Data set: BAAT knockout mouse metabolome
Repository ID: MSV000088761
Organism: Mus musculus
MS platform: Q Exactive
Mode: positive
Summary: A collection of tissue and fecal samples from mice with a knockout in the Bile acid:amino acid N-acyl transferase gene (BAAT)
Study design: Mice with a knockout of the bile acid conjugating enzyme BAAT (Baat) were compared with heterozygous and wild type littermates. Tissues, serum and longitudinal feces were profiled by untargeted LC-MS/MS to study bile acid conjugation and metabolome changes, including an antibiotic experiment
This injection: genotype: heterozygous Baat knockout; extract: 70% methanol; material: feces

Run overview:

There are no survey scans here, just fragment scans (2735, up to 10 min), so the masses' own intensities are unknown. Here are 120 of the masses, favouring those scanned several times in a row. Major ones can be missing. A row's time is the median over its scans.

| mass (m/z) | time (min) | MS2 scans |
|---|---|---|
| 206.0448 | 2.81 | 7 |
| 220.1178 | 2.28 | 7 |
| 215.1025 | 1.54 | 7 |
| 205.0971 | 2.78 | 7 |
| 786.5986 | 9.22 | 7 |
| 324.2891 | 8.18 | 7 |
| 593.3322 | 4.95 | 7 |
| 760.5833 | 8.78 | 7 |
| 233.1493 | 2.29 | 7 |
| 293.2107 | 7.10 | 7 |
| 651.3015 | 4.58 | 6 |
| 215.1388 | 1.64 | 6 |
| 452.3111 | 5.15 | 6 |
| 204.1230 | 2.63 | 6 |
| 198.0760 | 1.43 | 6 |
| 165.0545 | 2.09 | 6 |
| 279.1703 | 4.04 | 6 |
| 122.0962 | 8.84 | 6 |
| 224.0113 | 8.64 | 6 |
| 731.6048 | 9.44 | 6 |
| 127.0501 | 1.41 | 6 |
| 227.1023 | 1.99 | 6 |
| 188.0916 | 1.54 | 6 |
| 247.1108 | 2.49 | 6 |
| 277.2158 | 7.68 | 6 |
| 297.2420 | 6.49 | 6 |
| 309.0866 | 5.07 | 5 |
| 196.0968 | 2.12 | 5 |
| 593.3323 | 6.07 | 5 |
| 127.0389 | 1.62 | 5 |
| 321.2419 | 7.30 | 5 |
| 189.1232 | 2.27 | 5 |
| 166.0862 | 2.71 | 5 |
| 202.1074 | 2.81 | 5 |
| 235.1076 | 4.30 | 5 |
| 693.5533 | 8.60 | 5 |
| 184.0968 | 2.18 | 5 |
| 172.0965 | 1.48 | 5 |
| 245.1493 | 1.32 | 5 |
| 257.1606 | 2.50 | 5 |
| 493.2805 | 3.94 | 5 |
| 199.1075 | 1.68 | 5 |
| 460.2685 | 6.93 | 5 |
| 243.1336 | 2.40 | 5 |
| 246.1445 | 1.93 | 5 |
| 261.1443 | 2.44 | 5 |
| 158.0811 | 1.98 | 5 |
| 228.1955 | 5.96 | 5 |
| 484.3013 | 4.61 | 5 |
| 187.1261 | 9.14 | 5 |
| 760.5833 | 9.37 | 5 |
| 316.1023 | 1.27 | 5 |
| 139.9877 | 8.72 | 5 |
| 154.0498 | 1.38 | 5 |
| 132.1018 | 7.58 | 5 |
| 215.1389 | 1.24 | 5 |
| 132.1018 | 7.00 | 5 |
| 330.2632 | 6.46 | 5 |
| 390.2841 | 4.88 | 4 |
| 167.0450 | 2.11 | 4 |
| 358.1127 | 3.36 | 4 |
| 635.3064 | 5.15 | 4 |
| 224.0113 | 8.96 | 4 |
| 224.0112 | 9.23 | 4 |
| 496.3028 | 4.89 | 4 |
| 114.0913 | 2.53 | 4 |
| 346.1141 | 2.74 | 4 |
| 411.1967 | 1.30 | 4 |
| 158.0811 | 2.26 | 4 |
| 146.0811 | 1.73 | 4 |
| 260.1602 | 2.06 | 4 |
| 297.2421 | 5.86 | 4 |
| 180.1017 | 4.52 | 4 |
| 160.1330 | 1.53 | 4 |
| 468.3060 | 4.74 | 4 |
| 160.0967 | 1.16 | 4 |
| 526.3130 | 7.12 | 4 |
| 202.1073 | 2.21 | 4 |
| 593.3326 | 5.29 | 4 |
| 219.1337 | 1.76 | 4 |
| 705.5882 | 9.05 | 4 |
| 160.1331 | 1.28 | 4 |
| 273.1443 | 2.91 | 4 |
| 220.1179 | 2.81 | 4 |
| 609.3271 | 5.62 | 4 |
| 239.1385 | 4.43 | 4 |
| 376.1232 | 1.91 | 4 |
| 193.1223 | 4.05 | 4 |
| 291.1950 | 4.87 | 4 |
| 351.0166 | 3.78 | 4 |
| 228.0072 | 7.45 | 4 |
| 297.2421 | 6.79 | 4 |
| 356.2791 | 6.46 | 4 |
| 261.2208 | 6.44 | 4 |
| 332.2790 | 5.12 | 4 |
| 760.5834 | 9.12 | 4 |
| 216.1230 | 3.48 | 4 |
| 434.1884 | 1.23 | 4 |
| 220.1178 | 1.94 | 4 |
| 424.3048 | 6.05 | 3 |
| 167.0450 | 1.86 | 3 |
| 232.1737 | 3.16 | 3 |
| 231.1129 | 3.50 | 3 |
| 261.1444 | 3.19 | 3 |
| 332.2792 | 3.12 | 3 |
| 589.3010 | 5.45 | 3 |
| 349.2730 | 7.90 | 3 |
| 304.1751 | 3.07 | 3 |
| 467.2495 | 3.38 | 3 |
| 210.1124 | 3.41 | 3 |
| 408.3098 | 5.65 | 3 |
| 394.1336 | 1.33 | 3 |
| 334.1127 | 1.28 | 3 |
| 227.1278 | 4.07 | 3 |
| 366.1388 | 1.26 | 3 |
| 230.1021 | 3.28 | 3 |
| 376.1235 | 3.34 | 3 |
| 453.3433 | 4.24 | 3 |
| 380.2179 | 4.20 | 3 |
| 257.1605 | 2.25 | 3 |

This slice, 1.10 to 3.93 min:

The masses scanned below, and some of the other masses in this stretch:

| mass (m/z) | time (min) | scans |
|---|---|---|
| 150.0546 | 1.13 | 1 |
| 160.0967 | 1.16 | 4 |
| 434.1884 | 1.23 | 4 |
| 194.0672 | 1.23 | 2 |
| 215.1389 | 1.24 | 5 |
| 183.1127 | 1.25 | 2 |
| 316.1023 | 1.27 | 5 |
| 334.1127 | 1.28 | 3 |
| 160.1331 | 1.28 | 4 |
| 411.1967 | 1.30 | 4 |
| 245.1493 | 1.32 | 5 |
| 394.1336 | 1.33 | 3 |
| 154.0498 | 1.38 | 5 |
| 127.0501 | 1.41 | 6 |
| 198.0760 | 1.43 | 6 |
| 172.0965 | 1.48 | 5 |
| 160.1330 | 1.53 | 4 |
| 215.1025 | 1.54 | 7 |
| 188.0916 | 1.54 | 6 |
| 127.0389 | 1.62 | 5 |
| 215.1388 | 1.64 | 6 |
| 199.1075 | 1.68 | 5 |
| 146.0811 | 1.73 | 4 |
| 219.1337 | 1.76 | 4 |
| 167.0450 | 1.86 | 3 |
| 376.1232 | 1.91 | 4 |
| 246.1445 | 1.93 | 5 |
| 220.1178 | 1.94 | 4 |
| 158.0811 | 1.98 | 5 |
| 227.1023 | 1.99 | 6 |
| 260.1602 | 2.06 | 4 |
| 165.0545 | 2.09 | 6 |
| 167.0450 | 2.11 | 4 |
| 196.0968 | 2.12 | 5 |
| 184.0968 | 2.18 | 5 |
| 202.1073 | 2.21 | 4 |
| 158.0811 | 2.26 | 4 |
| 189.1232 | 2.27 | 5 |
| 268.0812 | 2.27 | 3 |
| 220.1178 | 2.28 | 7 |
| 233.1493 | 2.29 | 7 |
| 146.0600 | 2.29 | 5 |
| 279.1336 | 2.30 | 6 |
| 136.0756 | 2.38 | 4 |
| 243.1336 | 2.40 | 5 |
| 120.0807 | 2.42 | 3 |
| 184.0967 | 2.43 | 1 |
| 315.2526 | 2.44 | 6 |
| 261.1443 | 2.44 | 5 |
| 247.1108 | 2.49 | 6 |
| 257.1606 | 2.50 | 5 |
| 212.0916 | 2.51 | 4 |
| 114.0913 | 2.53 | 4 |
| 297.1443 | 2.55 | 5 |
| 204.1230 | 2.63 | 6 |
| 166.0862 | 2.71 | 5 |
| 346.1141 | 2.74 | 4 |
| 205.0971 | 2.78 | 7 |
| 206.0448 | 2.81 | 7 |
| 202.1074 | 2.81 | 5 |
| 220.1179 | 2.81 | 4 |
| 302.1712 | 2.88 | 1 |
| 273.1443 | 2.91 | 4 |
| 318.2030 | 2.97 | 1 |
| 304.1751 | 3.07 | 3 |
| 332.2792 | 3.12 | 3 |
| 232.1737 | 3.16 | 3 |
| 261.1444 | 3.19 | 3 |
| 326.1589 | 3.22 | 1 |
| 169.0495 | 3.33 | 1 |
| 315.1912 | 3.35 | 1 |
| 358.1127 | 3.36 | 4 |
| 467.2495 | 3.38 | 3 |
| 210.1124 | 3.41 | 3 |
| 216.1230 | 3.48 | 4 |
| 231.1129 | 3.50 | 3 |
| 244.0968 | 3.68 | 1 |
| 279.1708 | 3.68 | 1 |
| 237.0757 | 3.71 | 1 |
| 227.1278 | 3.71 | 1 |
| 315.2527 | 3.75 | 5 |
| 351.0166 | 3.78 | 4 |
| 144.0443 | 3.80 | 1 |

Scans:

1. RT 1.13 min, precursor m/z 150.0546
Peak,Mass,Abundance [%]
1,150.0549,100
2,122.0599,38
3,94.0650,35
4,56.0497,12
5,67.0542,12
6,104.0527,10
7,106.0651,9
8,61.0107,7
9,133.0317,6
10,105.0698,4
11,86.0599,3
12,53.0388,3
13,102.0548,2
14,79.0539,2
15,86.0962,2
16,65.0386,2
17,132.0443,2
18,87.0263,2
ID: Composition C8H8NO2+; not identified further. Likely class: Pyridines and derivatives.
Fragment ions: 150.0549 C8H8NO2+ (precursor) | 132.0443 C8H6NO+ loss of H2O | 122.0599 C7H8NO+ loss of CO | 106.0651 C7H8N+ loss of CO2 | 94.0650 C6H8N+ loss of C2O2 | 79.0539 C6H7+ loss of C2HNO2 | 67.0542 C5H7+ loss of C3HNO2 | 65.0386 C5H5+ loss of C3H3NO2 | 53.0388 C4H5+ loss of C4H3NO2

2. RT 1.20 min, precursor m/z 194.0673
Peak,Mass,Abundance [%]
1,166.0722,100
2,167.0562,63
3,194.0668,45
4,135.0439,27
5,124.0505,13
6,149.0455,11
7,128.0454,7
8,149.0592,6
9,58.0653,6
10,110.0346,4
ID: Ion C7H8N5O2+, likely [M+H]+ of C7H7N5O2; structure open. Likely class: Imidazopyrimidines.
Fragment ions: 194.0668 C7H8N5O2+ (precursor) | 167.0562 C6H7N4O2+ loss of HCN | 166.0722 C6H8N5O+ loss of CO | 149.0455 C6H5N4O+ loss of CH3NO | 128.0454 C4H6N3O2+ loss of C3H2N2 | 124.0505 C5H6N3O+ loss of C2H2N2O | 110.0346 C4H4N3O+ loss of C3H4N2O
Ranked candidates for C7H7N5O2 [M+H]+: Cn1c(NC=O)nc2nc[nH]c2c1=O (in silico) (0.11) | N-(9-methyl-6-oxo-1H-purin-2-yl)formamide, Cn1cnc2c(=O)[nH]c(NC=O)nc21 (0.06) | CN(C=O)c1nc2nc[nH]c2c(=O)[nH]1 (in silico) (0.05) | none of these (0.78)

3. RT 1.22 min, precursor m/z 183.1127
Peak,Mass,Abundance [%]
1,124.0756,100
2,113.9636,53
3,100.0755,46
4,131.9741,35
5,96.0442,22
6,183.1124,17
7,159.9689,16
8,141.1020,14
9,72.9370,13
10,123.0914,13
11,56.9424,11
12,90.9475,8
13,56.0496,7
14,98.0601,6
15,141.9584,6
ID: Composition C9H15N2O2+; not identified further.
Fragment ions: 183.1124 C9H15N2O2+ (precursor) | 141.1020 C7H13N2O+ loss of C2H2O | 124.0756 C7H10NO+ loss of C2H5NO | 123.0914 C7H11N2+ loss of C2H4O2 | 100.0755 C5H10NO+ loss of C4H5NO | 98.0601 C5H8NO+ loss of C4H7NO | 96.0442 C5H6NO+ loss of C4H9NO | 56.0496 C3H6N+
Ranked candidates for C9H14N2O2 [M+H]+: CC(=O)NCCCN1CC=CC1=O (in silico) (0.09) | CC#CC(=O)NCCCNC(C)=O (in silico) (0.04) | none of these (0.87)

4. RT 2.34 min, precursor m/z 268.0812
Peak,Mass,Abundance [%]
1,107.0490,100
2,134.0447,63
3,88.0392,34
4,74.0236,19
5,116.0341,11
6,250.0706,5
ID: Ion C12H14NO6+, likely [M+H]+ of C12H13NO6; structure open. Likely class: Carboxylic acids and derivatives.
Fragment ions: 250.0706 C12H12NO5+ loss of H2O | 134.0447 C4H8NO4+ | 116.0341 C4H6NO3+ | 107.0490 C7H7O+ | 88.0392 C3H6NO2+ | 74.0236 C2H4NO2+
Ranked candidates for C12H13NO6 [M+H]+: 2-[[2-(4-hydroxyphenyl)acetyl]amino]butanedioic acid, O=C(O)CC(NC(=O)Cc1ccc(O)cc1)C(=O)O (in silico) (0.21) | none of these (0.79)

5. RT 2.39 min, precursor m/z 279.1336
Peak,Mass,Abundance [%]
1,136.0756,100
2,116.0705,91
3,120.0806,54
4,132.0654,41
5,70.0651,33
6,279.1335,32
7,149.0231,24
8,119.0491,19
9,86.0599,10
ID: C14H18N2O4, [M+H]+: tyrosyl-proline or an isomer (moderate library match). c1cc(CC(N)C(=O)N2CCCC2C(=O)O)ccc1O. Class: Organic acids and derivatives > Carboxylic acids and derivatives.
Fragment ions: 279.1335 C14H19N2O4+ (precursor) | 136.0756 C8H10NO+ | 132.0654 C5H10NO3+ | 120.0806 C8H10N+ | 119.0491 C8H7O+ | 116.0705 C5H10NO2+ | 70.0651 C4H8N+

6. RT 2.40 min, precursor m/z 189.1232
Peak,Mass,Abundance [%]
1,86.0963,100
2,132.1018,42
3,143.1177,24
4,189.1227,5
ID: Ion C8H17N2O3+, likely [M+H]+ of C8H16N2O3; structure open. Likely class: Carboxylic acids and derivatives.
Fragment ions: 189.1227 C8H17N2O3+ (precursor) | 143.1177 C7H15N2O+ loss of CH2O2 | 132.1018 C6H14NO2+ loss of C2H3NO | 86.0963 C5H12N+
Ranked candidates for C8H16N2O3 [M+H]+: Gly-Ile, CCC(C)C(NC(=O)CN)C(=O)O (0.15) | Gly-Leu, CC(C)CC(NC(=O)CN)C(=O)O (0.12) | none of these (0.73)

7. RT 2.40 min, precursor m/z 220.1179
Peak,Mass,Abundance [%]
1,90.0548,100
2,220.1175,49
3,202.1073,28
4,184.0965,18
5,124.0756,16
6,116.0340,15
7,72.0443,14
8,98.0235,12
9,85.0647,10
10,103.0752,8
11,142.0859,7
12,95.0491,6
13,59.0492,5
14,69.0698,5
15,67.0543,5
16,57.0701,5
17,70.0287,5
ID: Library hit: pantothenic acid; C9H17NO5; [M+H]+; CC(C)(CO)C(O)C(=O)NCCC(=O)O. (Organic oxygen compounds > Organooxygen compounds).
Fragment ions: 220.1175 C9H18NO5+ (precursor) | 202.1073 C9H16NO4+ loss of H2O | 184.0965 C9H14NO3+ loss of 2 H2O | 142.0859 C7H12NO2+ loss of C2H6O3 | 124.0756 C7H10NO+ | 116.0340 C4H6NO3+ from *C(=O)NCCC(=O)O | 103.0752 C5H11O2+ from *C(O)C(C)(C)CO | 98.0235 C4H4NO2+ | 95.0491 C6H7O+ | 90.0548 C3H8NO2+ | 85.0647 C5H9O+ | 72.0443 C3H6NO+ | 70.0287 C3H4NO+ | 69.0698 C5H9+ | 67.0543 C5H7+ | 59.0492 C3H7O+ | 57.0701 C4H9+

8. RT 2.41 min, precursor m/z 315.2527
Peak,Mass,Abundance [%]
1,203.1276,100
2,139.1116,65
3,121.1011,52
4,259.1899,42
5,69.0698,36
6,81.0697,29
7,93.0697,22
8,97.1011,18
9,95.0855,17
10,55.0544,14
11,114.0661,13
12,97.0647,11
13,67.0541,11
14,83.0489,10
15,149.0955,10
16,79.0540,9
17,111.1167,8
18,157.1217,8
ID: C18H34O4, seen as [M+H]+. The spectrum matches Dibutyl sebacate, CCCCOC(=O)CCCCCCCCC(=O)OCCCC (MSI level 2). Class: Fatty Acyls.
Fragment ions: 259.1899 C14H27O4+ from *OC(=O)CCCCCCCCC(=O)OCCCC | 203.1276 C10H19O4+ | 157.1217 C9H17O2+ from *CCCCC(=O)OCCCC | 149.0955 C10H13O+ | 139.1116 C9H15O+ | 121.1011 C9H13+ | 111.1167 C8H15+ | 97.1011 C7H13+ | 97.0647 C6H9O+ | 95.0855 C7H11+ | 93.0697 C7H9+ | 83.0489 C5H7O+ | 81.0697 C6H9+ | 79.0540 C6H7+ | 69.0698 C5H9+ | 67.0541 C5H7+ | 55.0544 C4H7+

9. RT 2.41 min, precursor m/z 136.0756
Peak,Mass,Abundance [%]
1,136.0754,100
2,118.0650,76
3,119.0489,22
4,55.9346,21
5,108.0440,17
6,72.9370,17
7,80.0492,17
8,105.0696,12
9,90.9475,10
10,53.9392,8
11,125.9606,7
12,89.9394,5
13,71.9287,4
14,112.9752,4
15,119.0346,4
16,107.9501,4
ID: Composition C8H10NO+; not identified further.
Fragment ions: 136.0754 C8H10NO+ (precursor) | 119.0489 C8H7O+ loss of NH3 | 118.0650 C8H8N+ loss of H2O | 108.0440 C6H6NO+ loss of C2H4 | 80.0492 C5H6N+ loss of C3H4O

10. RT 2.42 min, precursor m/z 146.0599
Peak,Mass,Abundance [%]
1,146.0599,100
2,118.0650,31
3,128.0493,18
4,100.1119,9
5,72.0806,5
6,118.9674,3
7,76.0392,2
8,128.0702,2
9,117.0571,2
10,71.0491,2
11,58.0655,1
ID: Composition C9H8NO+; not identified further. Possibly formed in the source.
Fragment ions: 146.0599 C9H8NO+ (precursor) | 128.0493 C9H6N+ loss of H2O | 118.0650 C8H8N+ loss of CO

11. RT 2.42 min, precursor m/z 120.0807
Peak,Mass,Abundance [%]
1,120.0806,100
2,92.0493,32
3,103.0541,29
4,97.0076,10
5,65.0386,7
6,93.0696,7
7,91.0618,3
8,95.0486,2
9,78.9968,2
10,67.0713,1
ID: Composition C8H10N+; not identified further.
Fragment ions: 120.0806 C8H10N+ (precursor) | 103.0541 C8H7+ loss of NH3 | 93.0696 C7H9+ loss of HCN | 92.0493 C6H6N+ loss of C2H4 | 65.0386 C5H5+ loss of C3H5N

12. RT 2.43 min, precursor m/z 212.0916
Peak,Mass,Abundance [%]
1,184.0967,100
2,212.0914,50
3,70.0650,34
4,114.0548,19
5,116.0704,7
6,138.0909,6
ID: Composition C10H14NO4+; not identified further. Likely class: Carboxylic acids and derivatives.
Fragment ions: 212.0914 C10H14NO4+ (precursor) | 184.0967 C9H14NO3+ loss of CO | 138.0909 C8H12NO+ loss of C2H2O3 | 116.0704 C5H10NO2+ loss of C5H4O2 | 114.0548 C5H8NO2+ loss of C5H6O2 | 70.0650 C4H8N+

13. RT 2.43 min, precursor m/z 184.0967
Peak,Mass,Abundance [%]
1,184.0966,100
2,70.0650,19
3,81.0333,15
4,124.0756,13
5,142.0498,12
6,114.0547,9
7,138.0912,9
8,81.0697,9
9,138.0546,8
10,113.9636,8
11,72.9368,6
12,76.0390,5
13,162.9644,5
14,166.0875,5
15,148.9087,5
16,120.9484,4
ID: Composition C9H14NO3+; not identified further. Possibly formed in the source.
Fragment ions: 184.0966 C9H14NO3+ (precursor) | 142.0498 C6H8NO3+ loss of C3H6 | 138.0912 C8H12NO+ loss of CH2O2 | 138.0546 C7H8NO2+ loss of C2H6O | 124.0756 C7H10NO+ loss of C2H4O2 | 114.0547 C5H8NO2+ loss of C4H6O | 81.0697 C6H9+ | 81.0333 C5H5O+ | 76.0390 C2H6NO2+ | 70.0650 C4H8N+

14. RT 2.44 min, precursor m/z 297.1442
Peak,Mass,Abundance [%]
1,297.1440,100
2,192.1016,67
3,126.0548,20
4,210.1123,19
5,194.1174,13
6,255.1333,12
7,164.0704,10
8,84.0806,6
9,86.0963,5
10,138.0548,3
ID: Ion C14H21N2O5+, likely [M+H]+ of C14H20N2O5; structure open. Likely class: Carboxylic acids and derivatives.
Fragment ions: 297.1440 C14H21N2O5+ (precursor) | 255.1333 C12H19N2O4+ loss of C2H2O | 210.1123 C11H16NO3+ loss of C3H5NO2 | 194.1174 C11H16NO2+ | 192.1016 C11H14NO2+ | 164.0704 C9H10NO2+ | 138.0548 C7H8NO2+ | 126.0548 C6H8NO2+ | 86.0963 C5H12N+ | 84.0806 C5H10N+
Ranked candidates for C14H20N2O5 [M+H]+: CC(=O)NC(CCCCn1cc(O)c(=O)cc1C)C(=O)O (in silico) (0.07) | CC(=O)NC(CCCCn1ccc(=O)c(O)c1C)C(=O)O (in silico) (0.05) | CC(=O)NC(CCCCNCC(=O)c1ccco1)C(=O)O (in silico) (0.04) | none of these (0.84)

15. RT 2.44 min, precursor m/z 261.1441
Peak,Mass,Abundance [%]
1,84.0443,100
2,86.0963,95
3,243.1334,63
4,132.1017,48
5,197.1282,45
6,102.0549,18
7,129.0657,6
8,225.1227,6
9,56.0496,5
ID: Ion C11H21N2O5+, likely [M+H]+ of C11H20N2O5; structure open. Likely class: Carboxylic acids and derivatives.
Fragment ions: 243.1334 C11H19N2O4+ loss of H2O | 225.1227 C11H17N2O3+ loss of 2 H2O | 197.1282 C10H17N2O2+ loss of CH2O2 + H2O | 132.1017 C6H14NO2+ | 129.0657 C5H9N2O2+ | 102.0549 C4H8NO2+ | 86.0963 C5H12N+ | 84.0443 C4H6NO+ | 56.0496 C3H6N+
Ranked candidates for C11H20N2O5 [M+H]+: glutamylisoleucine, CCC(C)C(NC(=O)C(N)CCC(=O)O)C(=O)O (0.43) | Glu-Leu, CC(C)CC(NC(=O)C(N)CCC(=O)O)C(=O)O (0.03) | gamma-Glu-Ile, CCC(C)C(NC(=O)CCC(N)C(=O)O)C(=O)O (0.03) | none of these (0.51)

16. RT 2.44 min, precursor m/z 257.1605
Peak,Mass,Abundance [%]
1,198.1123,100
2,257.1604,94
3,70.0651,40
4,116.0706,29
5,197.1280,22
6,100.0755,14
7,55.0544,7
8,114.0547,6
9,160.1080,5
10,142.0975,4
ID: Ion C11H21N4O3+, likely [M+H]+ of C11H20N4O3; structure open. Likely class: Carboxylic acids and derivatives.
Fragment ions: 257.1604 C11H21N4O3+ (precursor) | 198.1123 C10H16NO3+ loss of CH5N3 | 197.1280 C10H17N2O2+ loss of CH4N2O | 160.1080 C6H14N3O2+ loss of C5H7NO | 142.0975 C6H12N3O+ | 116.0706 C5H10NO2+ | 114.0547 C5H8NO2+ | 100.0755 C5H10NO+ | 70.0651 C4H8N+ | 55.0544 C4H7+
Ranked candidates for C11H20N4O3 [M+H]+: N=C(N)NCCCCC(=O)N1CCCC1C(=O)O (in silico) (0.20) | none of these (0.80)

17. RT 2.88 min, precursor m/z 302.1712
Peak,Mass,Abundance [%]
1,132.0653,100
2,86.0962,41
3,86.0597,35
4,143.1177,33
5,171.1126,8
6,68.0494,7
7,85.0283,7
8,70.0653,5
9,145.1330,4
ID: Ion C13H24N3O5+, likely [M+H]+ of C13H23N3O5; structure open. Likely class: Carboxylic acids and derivatives.
Fragment ions: 171.1126 C8H15N2O2+ | 145.1330 C7H17N2O+ | 143.1177 C7H15N2O+ | 132.0653 C5H10NO3+ | 86.0962 C5H12N+ | 86.0597 C4H8NO+ | 85.0283 C4H5O2+ | 70.0653 C4H8N+ | 68.0494 C4H6N+
Ranked candidates for C13H23N3O5 [M+H]+: CC(C)CC(NC(=O)CN)C(=O)N1CC(O)CC1C(=O)O (0.27) | CCC(C)C(NC(=O)CN)C(=O)N1CC(O)CC1C(=O)O (in silico) (0.06) | none of these (0.67)

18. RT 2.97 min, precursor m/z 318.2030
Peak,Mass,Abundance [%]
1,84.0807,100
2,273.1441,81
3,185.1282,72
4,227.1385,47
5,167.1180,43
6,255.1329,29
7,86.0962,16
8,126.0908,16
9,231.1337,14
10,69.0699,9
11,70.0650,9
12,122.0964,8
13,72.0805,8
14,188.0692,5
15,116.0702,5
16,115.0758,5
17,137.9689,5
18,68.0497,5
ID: Ion formula probably C14H28N3O5+. A better scan would help confirm this.
Fragment ions: 273.1441 C12H21N2O5+ loss of C2H7N | 255.1329 C12H19N2O4+ | 231.1337 C10H19N2O4+ loss of C4H9NO | 227.1385 C11H19N2O3+ loss of C3H9NO2 | 185.1282 C9H17N2O2+ | 167.1180 C9H15N2O+ | 126.0908 C7H12NO+ | 122.0964 C8H12N+ | 116.0702 C5H10NO2+ | 115.0758 C6H11O2+ | 86.0962 C5H12N+ | 84.0807 C5H10N+ | 72.0805 C4H10N+ | 70.0650 C4H8N+ | 69.0699 C5H9+ | 68.0497 C4H6N+
Ranked candidates for C14H27N3O5 [M+H]+: Val-Thr-Val, CC(C)C(N)C(=O)NC(C(=O)NC(C(=O)O)C(C)C)C(C)O (0.14) | none of these (0.86)

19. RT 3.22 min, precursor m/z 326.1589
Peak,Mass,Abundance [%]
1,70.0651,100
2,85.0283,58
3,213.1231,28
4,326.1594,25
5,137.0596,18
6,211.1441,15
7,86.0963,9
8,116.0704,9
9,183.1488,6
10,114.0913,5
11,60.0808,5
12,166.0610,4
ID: Fragments with one fitting formula: 116.0704 C5H10NO2+, 114.0913 C6H12NO+, 86.0963 C5H12N+, 85.0283 C4H5O2+, 70.0651 C4H8N+. Possible markers: 85.0283 (the acylcarnitine marker), 70.0651 (proline immonium). Ranked ion formulas (unconfirmed): C16H24NO6+, score 0.28.

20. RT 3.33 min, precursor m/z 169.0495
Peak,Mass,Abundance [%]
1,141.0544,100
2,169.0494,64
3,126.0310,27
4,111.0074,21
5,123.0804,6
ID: Composition C8H9O4+; not identified further. Likely class: Organooxygen compounds.
Fragment ions: 169.0494 C8H9O4+ (precursor) | 141.0544 C7H9O3+ loss of CO | 126.0310 C6H6O3+• | 111.0074 C5H3O3+ loss of C3H6O

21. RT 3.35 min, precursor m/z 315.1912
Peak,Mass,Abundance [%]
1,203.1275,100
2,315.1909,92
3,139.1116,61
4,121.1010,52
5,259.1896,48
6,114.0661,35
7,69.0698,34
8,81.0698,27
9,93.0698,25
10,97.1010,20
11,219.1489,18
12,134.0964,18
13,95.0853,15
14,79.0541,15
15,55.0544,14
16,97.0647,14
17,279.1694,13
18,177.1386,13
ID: Ion formula probably C15H27N2O5+. Another ion of the same compound would help confirm this.
Fragment ions: 315.1909 C15H27N2O5+ (precursor) | 279.1694 C15H23N2O3+ loss of 2 H2O | 259.1896 C14H27O4+ loss of CN2O | 219.1489 C13H19N2O+ | 203.1275 C10H19O4+ | 177.1386 C11H17N2+ | 139.1116 C9H15O+ | 134.0964 C9H12N+ | 121.1010 C9H13+ | 97.1010 C7H13+ | 97.0647 C6H9O+ | 95.0853 C7H11+ | 93.0698 C7H9+ | 81.0698 C6H9+ | 79.0541 C6H7+ | 69.0698 C5H9+ | 55.0544 C4H7+

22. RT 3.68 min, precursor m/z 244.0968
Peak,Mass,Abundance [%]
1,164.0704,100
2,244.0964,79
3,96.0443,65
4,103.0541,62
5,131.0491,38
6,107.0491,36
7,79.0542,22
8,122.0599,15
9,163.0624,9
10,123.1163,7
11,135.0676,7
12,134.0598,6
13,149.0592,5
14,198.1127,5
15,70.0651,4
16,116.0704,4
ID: Composition C14H14NO3+; not identified further.
Fragment ions: 244.0964 C14H14NO3+ (precursor) | 164.0704 C9H10NO2+ loss of C5H4O | 149.0592 C9H9O2+ loss of C5H5NO | 134.0598 C8H8NO+ | 131.0491 C9H7O+ | 122.0599 C7H8NO+ | 107.0491 C7H7O+ | 103.0541 C8H7+ | 96.0443 C5H6NO+ | 79.0542 C6H7+ | 70.0651 C4H8N+

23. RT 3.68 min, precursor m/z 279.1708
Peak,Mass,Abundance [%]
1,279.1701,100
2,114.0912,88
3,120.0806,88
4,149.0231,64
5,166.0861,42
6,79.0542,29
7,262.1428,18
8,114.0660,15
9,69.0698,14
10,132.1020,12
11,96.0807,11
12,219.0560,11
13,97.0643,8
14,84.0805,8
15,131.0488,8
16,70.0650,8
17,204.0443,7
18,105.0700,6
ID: Ion formula probably C15H23N2O3+. Likely class: Carboxylic acids and derivatives.
Fragment ions: 279.1701 C15H23N2O3+ (precursor) | 262.1428 C15H20NO3+ loss of NH3 | 166.0861 C9H12NO2+ | 149.0231 C8H5O3+ | 132.1020 C6H14NO2+ | 131.0488 C9H7O+ | 120.0806 C8H10N+ | 114.0912 C6H12NO+ | 105.0700 C8H9+ | 97.0643 C6H9O+ | 96.0807 C6H10N+ | 84.0805 C5H10N+ | 79.0542 C6H7+ | 70.0650 C4H8N+ | 69.0698 C5H9+

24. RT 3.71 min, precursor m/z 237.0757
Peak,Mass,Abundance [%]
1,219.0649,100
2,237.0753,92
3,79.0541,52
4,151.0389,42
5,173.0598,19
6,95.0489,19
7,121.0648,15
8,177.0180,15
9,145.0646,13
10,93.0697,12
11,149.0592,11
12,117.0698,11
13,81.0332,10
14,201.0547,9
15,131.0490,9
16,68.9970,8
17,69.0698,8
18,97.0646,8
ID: Ion C12H13O5+, likely [M+H]+ of C12H12O5; structure open.
Fragment ions: 237.0753 C12H13O5+ (precursor) | 219.0649 C12H11O4+ loss of H2O | 201.0547 C12H9O3+ loss of 2 H2O | 177.0180 C9H5O4+ loss of C3H8O | 173.0598 C11H9O2+ loss of CH2O2 + H2O | 151.0389 C8H7O3+ loss of C4H6O2 | 149.0592 C9H9O2+ loss of C3H4O3 | 145.0646 C10H9O+ loss of C2H4O4 | 131.0490 C9H7O+ | 121.0648 C8H9O+ | 117.0698 C9H9+ | 97.0646 C6H9O+ | 95.0489 C6H7O+ | 93.0697 C7H9+ | 81.0332 C5H5O+ | 79.0541 C6H7+ | 69.0698 C5H9+ | 68.9970 C3HO2+

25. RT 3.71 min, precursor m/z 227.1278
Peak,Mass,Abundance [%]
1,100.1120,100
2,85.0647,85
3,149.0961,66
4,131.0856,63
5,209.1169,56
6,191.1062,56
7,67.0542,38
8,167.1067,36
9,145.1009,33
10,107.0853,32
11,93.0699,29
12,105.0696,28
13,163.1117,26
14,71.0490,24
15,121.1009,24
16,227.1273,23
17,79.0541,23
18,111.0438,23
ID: Losses from the precursor: H2O to 209.1169, 2 H2O to 191.1062, C2H4O2 to 167.1067, CH2O2 + H2O to 163.1117. Fragments with one fitting formula: 167.1067 C10H15O2+, 163.1117 C11H15O+, 149.0961 C10H13O+, 121.1009 C9H13+, 111.0438 C6H7O2+, 107.0853 C8H11+, 105.0696 C8H9+, 93.0699 C7H9+, 85.0647 C5H9O+, 79.0541 C6H7+, 71.0490 C4H7O+, 67.0542 C5H7+.

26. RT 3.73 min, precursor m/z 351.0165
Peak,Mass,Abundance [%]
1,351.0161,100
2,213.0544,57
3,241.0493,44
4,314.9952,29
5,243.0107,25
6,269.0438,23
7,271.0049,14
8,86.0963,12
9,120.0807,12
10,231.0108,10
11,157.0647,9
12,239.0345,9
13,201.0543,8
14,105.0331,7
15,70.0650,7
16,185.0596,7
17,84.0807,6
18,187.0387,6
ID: Losses from the precursor: 2 H2O to 314.9952. Fragments with one fitting formula: 120.0807 C8H10N+, 86.0963 C5H12N+, 84.0807 C5H10N+, 70.0650 C4H8N+. Possible markers: 120.0807 (phenylalanine immonium), 86.0963 (leucine or isoleucine immonium).

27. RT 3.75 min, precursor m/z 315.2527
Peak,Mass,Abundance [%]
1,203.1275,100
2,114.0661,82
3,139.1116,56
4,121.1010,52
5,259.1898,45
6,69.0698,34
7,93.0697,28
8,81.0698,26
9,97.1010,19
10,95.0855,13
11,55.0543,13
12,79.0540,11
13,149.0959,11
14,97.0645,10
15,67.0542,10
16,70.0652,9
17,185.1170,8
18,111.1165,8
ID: Likely Dibutyl sebacate, CCCCOC(=O)CCCCCCCCC(=O)OCCCC (C18H34O4, [M+H]+). Likely class: Fatty Acyls.
Fragment ions: 259.1898 C14H27O4+ from *OC(=O)CCCCCCCCC(=O)OCCCC | 203.1275 C10H19O4+ | 185.1170 C10H17O3+ | 149.0959 C10H13O+ | 139.1116 C9H15O+ | 121.1010 C9H13+ | 111.1165 C8H15+ | 97.1010 C7H13+ | 97.0645 C6H9O+ | 95.0855 C7H11+ | 93.0697 C7H9+ | 81.0698 C6H9+ | 79.0540 C6H7+ | 69.0698 C5H9+ | 67.0542 C5H7+ | 55.0543 C4H7+
Ranked candidates for C18H34O4 [M+H]+: Dibutyl sebacate, CCCCOC(=O)CCCCCCCCC(=O)OCCCC (0.89) | none of these (0.11)

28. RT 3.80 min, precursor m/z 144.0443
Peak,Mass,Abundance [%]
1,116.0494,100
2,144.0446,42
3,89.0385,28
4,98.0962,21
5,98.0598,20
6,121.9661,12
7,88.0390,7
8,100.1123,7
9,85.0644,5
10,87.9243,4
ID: Composition C9H6NO+; not identified further.
Fragment ions: 144.0446 C9H6NO+ (precursor) | 116.0494 C8H6N+ loss of CO | 89.0385 C7H5+ loss of C2HNO

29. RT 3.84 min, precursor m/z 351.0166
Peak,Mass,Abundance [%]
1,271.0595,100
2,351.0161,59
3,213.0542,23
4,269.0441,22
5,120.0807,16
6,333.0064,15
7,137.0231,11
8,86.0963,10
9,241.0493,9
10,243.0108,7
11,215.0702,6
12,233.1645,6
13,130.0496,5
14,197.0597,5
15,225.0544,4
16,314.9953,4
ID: Losses from the precursor: H2O to 333.0064, SO3 to 271.0595. Fragments with one fitting formula: 120.0807 C8H10N+, 86.0963 C5H12N+. Possible markers: 120.0807 (phenylalanine immonium).

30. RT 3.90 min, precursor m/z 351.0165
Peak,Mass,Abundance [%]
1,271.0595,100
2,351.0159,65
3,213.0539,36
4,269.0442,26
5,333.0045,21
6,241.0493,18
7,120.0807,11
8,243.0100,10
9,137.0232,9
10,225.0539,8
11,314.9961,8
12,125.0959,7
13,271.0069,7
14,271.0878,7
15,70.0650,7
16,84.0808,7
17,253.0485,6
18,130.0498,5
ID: Losses from the precursor: SO3 to 271.0595. Fragments with one fitting formula: 130.0498 C5H8NO3+, 125.0959 C8H13O+, 120.0807 C8H10N+, 84.0808 C5H10N+, 70.0650 C4H8N+.

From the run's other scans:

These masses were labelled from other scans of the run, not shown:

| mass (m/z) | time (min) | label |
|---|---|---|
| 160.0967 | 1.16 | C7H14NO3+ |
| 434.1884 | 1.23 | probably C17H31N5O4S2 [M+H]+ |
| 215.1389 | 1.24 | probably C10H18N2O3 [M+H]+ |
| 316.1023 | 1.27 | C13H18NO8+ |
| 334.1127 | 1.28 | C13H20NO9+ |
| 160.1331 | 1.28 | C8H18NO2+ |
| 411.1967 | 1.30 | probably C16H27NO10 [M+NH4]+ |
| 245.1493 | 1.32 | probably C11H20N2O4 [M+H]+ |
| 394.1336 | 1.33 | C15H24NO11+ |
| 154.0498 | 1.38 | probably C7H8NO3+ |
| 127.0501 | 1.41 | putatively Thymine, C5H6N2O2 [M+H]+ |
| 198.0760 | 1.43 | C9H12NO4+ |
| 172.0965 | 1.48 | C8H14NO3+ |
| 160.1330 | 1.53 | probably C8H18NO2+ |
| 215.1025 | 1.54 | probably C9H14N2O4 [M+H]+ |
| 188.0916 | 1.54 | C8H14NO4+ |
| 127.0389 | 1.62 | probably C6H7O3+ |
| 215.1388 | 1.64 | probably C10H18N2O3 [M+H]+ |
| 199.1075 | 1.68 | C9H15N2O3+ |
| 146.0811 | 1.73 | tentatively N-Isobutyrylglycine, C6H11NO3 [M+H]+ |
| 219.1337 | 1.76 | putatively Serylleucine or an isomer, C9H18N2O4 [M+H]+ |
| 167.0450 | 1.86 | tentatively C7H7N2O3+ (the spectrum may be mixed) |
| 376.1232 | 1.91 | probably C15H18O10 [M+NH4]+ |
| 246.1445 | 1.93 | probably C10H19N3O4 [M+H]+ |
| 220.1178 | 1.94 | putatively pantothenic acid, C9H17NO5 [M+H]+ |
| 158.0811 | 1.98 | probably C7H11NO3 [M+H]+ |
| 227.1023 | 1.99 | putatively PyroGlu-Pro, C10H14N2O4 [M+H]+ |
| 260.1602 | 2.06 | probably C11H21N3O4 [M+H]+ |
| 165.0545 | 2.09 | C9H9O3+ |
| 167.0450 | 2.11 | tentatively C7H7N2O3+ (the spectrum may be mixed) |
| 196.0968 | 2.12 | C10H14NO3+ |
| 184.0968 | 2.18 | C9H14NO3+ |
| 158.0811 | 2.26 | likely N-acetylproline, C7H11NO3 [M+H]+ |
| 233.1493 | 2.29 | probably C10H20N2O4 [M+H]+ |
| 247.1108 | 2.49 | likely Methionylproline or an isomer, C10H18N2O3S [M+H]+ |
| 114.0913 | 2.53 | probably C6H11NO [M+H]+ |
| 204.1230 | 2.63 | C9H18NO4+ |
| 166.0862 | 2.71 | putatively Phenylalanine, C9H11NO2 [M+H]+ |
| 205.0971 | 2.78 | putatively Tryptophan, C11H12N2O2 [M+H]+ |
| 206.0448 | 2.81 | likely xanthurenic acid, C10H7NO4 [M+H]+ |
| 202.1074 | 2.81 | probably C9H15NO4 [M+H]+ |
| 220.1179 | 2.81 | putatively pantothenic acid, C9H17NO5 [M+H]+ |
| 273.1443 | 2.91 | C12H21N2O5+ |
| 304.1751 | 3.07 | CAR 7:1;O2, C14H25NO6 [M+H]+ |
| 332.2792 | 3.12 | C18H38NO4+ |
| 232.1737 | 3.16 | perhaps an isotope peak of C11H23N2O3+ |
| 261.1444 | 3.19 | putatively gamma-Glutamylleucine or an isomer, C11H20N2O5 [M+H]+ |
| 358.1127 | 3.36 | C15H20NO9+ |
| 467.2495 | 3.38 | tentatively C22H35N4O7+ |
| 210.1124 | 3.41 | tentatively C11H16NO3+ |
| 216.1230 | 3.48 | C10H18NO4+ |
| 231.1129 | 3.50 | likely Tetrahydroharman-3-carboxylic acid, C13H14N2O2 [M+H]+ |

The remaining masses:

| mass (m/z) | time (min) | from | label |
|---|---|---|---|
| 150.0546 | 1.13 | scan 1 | C8H8NO2+ |
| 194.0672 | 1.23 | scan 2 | probably C7H7N5O2 [M+H]+ |
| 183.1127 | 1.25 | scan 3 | C9H15N2O2+ |
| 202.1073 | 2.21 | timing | probably [M+H-H2O]+ of the molecule that gives 220.1178 (putatively pantothenic acid) |
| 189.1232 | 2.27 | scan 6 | probably C8H16N2O3 [M+H]+ |
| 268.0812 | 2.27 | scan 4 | probably C12H13NO6 [M+H]+ |
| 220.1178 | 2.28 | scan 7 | putatively pantothenic acid, C9H17NO5 [M+H]+ |
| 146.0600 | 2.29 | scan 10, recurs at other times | C9H8NO+ (perhaps background, or a peak's tail) |
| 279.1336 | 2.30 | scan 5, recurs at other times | tentatively tyrosyl-proline or an isomer, C14H18N2O4 [M+H]+ (perhaps background, or a peak's tail) |
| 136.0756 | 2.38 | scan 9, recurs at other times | C8H10NO+ (perhaps background, or a peak's tail) |
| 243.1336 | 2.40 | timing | probably [M+H-H2O]+ of the molecule that gives 261.1443 (C11H20N2O5) |
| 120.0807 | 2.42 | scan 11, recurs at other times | C8H10N+ (perhaps background, or a peak's tail) |
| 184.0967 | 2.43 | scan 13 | C9H14NO3+ |
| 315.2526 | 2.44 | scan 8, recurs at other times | putatively Dibutyl sebacate, C18H34O4 [M+H]+, usually a lab contaminant (perhaps background, or a peak's tail) |
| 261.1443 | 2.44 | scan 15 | probably C11H20N2O5 [M+H]+ |
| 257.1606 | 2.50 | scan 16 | probably C11H20N4O3 [M+H]+ |
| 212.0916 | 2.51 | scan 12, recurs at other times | C10H14NO4+ (perhaps background, or a peak's tail) |
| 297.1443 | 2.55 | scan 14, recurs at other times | probably C14H20N2O5 [M+H]+ (perhaps background, or a peak's tail) |
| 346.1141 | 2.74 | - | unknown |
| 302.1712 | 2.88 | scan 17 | probably C13H23N3O5 [M+H]+ |
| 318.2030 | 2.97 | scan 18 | tentatively C14H28N3O5+ |
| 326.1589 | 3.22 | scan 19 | unknown |
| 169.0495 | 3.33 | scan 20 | C8H9O4+ |
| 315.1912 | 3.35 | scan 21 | tentatively C15H27N2O5+ |
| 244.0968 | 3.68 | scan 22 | C14H14NO3+ |
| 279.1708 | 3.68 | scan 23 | tentatively C15H23N2O3+ |
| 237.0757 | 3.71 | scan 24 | probably C12H12O5 [M+H]+ |
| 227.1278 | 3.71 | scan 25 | unknown |
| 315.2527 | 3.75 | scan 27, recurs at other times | likely Dibutyl sebacate, C18H34O4 [M+H]+, usually a lab contaminant (perhaps background, or a peak's tail) |
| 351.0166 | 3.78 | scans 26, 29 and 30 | unknown |
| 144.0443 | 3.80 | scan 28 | C9H6NO+ |

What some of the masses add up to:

- At 2.28 min, 2 masses probably come from one molecule, putatively pantothenic acid (C9H17NO5): 220.1178 [M+H]+ and 202.1073 [M+H-H2O]+.
- At 2.44 min, 2 masses probably come from one molecule, C11H20N2O5: 261.1443 [M+H]+ and 243.1336 [M+H-H2O]+.